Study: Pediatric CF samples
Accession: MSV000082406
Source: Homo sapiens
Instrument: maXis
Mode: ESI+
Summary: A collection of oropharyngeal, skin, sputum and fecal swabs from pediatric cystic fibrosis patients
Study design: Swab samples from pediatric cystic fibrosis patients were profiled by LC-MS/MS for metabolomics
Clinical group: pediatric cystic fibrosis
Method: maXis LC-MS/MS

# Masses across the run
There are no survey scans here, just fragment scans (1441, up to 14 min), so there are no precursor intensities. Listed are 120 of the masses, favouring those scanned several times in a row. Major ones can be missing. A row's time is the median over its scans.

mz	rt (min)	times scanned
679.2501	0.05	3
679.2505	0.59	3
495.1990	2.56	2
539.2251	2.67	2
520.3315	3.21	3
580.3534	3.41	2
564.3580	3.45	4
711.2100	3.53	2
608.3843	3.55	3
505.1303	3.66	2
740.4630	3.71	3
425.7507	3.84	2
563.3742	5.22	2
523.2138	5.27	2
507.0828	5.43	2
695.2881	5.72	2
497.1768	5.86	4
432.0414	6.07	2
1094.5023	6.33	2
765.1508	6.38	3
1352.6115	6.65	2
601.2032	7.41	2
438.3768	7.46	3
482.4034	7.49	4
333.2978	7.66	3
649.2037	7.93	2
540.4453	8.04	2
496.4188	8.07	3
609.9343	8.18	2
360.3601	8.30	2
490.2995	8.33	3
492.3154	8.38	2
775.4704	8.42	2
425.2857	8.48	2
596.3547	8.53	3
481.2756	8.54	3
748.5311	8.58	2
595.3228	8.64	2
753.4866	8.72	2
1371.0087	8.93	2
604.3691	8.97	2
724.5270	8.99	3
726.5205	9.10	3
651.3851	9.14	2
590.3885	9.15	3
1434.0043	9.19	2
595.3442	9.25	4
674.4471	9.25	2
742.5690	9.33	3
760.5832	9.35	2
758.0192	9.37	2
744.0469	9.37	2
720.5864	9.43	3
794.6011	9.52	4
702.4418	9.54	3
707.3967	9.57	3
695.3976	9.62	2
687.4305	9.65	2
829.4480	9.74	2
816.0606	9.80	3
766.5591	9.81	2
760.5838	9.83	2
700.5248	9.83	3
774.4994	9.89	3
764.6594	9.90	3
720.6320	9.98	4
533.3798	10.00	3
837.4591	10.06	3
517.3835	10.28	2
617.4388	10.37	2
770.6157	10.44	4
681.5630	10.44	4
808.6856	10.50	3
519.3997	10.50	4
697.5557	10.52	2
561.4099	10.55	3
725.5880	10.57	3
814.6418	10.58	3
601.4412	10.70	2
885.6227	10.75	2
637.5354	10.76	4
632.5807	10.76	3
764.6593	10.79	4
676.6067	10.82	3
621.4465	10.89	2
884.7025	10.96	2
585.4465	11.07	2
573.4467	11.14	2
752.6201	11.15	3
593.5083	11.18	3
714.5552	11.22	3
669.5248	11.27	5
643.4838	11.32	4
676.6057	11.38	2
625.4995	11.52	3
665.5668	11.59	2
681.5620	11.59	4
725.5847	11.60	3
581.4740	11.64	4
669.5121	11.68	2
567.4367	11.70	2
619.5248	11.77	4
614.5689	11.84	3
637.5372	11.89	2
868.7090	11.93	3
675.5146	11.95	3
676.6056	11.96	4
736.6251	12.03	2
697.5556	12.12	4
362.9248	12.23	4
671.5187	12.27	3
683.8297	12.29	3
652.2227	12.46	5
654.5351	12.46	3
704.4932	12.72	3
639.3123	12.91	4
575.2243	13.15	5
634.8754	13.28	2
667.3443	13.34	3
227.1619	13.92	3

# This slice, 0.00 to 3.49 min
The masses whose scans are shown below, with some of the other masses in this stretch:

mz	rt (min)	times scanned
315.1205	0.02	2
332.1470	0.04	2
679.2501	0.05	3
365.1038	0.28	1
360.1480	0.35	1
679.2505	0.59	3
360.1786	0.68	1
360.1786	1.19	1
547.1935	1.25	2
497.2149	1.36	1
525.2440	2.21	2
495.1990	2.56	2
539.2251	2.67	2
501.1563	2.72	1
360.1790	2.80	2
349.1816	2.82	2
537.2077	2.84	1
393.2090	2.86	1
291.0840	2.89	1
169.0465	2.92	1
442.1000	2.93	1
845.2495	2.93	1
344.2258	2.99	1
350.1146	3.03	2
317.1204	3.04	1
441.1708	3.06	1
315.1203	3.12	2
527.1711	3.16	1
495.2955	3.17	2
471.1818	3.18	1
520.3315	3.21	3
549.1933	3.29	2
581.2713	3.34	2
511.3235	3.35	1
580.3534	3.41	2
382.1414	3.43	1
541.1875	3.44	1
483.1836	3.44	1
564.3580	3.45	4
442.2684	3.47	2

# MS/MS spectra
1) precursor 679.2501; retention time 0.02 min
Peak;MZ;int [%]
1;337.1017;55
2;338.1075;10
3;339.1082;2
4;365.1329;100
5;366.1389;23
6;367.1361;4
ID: Ranked ion formulas (unconfirmed): C40H39O10+, score 0.35.

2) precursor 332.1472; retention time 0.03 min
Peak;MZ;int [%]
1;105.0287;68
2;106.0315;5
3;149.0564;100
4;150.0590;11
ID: Ion formula C18H22NO5+; adduct and structure open. This scan alone may not settle the call. Much of the strong signal is not assigned to this ion.

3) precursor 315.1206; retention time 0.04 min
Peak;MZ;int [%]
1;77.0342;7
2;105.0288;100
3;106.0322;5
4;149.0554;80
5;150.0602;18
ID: Ion formula C18H19O5+; adduct and structure open. This scan alone may not settle the call. Much of the strong signal is not assigned to this ion.

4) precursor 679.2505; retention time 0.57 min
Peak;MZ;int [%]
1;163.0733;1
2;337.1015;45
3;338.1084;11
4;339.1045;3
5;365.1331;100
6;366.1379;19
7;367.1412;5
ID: Ranked ion formulas (unconfirmed): C26H44N2NaO17+, score 0.08.

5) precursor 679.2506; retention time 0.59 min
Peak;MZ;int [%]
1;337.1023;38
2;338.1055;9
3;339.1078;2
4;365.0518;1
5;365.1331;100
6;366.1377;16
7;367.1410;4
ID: Ranked ion formulas (unconfirmed): C26H44N2NaO17+, score 0.10.

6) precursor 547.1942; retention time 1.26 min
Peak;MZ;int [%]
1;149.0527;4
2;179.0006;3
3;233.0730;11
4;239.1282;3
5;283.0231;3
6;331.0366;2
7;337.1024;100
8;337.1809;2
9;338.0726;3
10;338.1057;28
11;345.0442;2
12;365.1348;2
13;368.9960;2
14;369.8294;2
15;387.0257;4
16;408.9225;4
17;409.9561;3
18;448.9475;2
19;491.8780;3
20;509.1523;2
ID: Ranked ion formulas (unconfirmed): C23H35N2O11S+, score 0.12.

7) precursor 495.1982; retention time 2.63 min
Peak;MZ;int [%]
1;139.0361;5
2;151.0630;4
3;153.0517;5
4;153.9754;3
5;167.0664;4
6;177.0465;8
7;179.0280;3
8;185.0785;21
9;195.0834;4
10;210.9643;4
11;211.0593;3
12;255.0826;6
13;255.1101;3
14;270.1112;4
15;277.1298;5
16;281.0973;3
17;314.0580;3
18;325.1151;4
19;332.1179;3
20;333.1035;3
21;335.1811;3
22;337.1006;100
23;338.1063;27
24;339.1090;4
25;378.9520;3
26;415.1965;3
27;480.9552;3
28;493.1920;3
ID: Unknown.

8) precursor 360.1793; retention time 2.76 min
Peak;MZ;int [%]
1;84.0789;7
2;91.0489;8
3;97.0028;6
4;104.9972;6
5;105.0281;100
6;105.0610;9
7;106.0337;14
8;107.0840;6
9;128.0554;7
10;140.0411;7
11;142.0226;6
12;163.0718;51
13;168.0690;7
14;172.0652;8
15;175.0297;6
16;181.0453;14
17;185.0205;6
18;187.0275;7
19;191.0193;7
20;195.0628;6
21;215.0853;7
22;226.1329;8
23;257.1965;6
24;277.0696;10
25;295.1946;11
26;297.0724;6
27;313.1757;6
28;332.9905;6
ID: Tentative composition C20H26NO5+. This scan alone may not settle the call. Much of the strong signal is not assigned to this ion.

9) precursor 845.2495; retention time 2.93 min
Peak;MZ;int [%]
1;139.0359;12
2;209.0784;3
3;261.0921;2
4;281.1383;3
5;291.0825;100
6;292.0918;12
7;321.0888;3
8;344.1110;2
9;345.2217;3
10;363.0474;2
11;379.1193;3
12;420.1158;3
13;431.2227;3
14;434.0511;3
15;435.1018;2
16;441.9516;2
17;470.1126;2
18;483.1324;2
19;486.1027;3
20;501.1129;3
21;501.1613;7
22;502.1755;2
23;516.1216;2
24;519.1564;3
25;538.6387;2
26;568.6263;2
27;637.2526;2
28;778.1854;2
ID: Tentative composition C40H45O20+. Another ion of the same compound would help confirm this.

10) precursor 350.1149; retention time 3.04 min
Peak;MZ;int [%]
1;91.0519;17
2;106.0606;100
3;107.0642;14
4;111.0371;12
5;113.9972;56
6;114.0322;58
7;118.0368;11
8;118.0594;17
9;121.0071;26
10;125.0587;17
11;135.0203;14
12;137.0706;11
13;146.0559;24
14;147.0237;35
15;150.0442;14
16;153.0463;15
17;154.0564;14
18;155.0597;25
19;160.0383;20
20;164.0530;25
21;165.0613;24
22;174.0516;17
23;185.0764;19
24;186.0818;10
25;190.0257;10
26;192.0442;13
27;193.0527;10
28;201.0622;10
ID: Tentatively Ampicillin, CC1(C)SC2C(NC(=O)C(N)c3ccccc3)C(=O)N2C1C(=O)O or a related isomer (C16H19N3O4S, [M+H]+).

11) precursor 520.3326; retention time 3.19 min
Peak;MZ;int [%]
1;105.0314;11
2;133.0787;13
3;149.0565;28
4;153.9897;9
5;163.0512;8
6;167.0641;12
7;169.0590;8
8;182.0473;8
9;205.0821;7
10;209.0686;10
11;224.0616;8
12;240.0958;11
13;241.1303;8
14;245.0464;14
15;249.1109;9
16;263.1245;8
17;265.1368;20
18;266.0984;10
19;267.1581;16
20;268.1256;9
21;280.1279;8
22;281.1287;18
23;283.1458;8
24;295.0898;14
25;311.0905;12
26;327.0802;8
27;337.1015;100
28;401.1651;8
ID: Tentative composition C22H50NO12+. This scan alone may not settle the call. Much of the strong signal is not assigned to this ion.

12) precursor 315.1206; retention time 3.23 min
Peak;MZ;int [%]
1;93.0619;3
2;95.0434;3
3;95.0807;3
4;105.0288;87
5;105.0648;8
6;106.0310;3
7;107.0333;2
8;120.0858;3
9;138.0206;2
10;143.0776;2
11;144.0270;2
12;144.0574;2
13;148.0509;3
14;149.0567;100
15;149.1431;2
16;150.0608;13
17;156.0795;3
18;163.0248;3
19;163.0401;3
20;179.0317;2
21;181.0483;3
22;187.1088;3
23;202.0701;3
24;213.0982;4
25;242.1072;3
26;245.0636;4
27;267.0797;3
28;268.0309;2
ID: Ion formula C18H19O5+; adduct and structure open. Much of the strong signal is not assigned to this ion.

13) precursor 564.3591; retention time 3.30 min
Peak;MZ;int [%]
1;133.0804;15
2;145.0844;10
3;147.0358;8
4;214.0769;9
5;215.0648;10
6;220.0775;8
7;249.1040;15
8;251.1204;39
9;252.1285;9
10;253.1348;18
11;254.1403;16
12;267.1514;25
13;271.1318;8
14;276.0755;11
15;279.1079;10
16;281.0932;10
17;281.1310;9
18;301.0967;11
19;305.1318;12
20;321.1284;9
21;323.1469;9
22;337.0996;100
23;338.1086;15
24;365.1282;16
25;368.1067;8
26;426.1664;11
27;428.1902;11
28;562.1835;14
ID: Tentative composition C24H54NO13+. This scan alone may not settle the call.

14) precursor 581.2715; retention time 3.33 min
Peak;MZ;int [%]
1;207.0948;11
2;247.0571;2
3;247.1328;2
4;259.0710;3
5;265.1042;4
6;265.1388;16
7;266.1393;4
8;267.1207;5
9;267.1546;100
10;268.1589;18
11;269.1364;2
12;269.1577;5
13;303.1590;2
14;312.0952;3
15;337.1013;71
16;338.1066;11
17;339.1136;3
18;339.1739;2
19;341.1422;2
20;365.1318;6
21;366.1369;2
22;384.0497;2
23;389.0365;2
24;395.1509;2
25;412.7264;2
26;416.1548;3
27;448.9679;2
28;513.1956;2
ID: Tentative composition C31H42NaO9+. This scan alone may not settle the call.

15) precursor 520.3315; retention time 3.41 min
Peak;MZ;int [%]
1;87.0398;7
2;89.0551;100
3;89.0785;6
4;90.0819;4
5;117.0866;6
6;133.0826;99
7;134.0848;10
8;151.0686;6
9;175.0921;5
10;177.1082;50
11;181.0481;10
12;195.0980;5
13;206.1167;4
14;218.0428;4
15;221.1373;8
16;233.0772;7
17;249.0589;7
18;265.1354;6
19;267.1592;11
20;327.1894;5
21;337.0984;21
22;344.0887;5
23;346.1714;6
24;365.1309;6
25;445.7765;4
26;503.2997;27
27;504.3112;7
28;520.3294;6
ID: Ion formula C22H50NO12+; adduct and structure open. This scan alone may not settle the call. Much of the strong signal is not assigned to this ion.

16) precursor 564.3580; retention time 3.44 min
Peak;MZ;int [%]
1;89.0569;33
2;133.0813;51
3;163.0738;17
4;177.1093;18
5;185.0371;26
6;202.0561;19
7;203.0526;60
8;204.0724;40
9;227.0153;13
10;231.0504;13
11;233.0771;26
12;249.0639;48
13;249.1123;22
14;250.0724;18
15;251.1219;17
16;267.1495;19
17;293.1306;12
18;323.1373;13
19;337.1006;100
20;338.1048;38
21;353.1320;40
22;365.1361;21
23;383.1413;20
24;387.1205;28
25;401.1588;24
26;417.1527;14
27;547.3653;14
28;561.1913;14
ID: Ion formula C24H54NO13+; adduct and structure open. This scan alone may not settle the call.

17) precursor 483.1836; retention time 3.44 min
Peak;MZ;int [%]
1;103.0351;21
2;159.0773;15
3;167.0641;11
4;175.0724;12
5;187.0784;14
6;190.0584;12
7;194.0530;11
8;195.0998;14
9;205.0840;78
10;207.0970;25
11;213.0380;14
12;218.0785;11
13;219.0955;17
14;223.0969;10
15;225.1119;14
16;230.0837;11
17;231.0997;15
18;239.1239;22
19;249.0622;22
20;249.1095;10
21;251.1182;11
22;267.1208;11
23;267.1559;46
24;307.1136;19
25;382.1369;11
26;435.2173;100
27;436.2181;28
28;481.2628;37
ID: Unassigned.

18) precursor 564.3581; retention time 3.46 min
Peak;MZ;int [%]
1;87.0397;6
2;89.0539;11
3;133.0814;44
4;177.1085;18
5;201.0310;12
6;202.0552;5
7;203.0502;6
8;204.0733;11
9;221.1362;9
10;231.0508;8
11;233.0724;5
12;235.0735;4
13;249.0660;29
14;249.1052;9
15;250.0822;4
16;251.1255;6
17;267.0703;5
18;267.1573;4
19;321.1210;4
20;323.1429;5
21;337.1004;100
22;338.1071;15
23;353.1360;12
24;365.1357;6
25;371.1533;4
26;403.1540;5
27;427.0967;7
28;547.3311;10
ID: Ion formula C24H54NO13+; adduct and structure open. This scan alone may not settle the call.

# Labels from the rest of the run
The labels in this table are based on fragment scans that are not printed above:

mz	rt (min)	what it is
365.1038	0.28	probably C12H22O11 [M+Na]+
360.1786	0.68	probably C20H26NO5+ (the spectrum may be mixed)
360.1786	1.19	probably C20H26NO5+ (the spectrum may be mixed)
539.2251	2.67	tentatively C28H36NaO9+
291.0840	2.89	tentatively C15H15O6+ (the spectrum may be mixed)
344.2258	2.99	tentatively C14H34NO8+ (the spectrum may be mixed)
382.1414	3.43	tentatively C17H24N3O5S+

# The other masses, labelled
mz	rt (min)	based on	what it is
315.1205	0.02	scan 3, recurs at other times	probably C18H19O5+ (the spectrum may be mixed) (perhaps background, or a peak's tail)
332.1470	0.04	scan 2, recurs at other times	probably C18H22NO5+ (the spectrum may be mixed) (perhaps background, or a peak's tail)
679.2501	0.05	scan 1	not assigned
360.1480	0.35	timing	probably [M+NH4]+ of the molecule that gives 365.1038 (C12H22O11)
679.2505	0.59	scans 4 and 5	not assigned
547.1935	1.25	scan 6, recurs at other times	not assigned (perhaps background, or a peak's tail)
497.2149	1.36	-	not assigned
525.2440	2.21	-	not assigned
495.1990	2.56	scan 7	not assigned
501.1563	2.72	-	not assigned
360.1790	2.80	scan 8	tentatively C20H26NO5+ (the spectrum may be mixed)
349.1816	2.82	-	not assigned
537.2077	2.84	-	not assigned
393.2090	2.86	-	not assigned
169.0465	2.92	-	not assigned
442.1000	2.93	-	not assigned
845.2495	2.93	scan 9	tentatively C40H45O20+
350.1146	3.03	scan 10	tentatively Ampicillin or an isomer, C16H19N3O4S [M+H]+
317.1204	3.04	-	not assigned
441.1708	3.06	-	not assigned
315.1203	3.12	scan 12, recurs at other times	probably C18H19O5+ (the spectrum may be mixed) (perhaps background, or a peak's tail)
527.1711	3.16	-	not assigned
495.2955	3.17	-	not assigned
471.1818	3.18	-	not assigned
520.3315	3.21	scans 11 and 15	tentatively C22H50NO12+ (the spectrum may be mixed), in a PEG-type series, so probably a contaminant
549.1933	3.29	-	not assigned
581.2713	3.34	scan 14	tentatively C31H42NaO9+
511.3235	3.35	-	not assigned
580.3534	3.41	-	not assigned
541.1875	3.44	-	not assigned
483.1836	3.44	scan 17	not assigned
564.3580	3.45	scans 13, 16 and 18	tentatively C24H54NO13+, in a PEG-type series, so probably a contaminant
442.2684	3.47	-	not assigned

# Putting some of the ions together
- At 0.28 min, 2 masses probably come from one molecule, C12H22O11: 365.1038 [M+Na]+ and 360.1480 [M+NH4]+.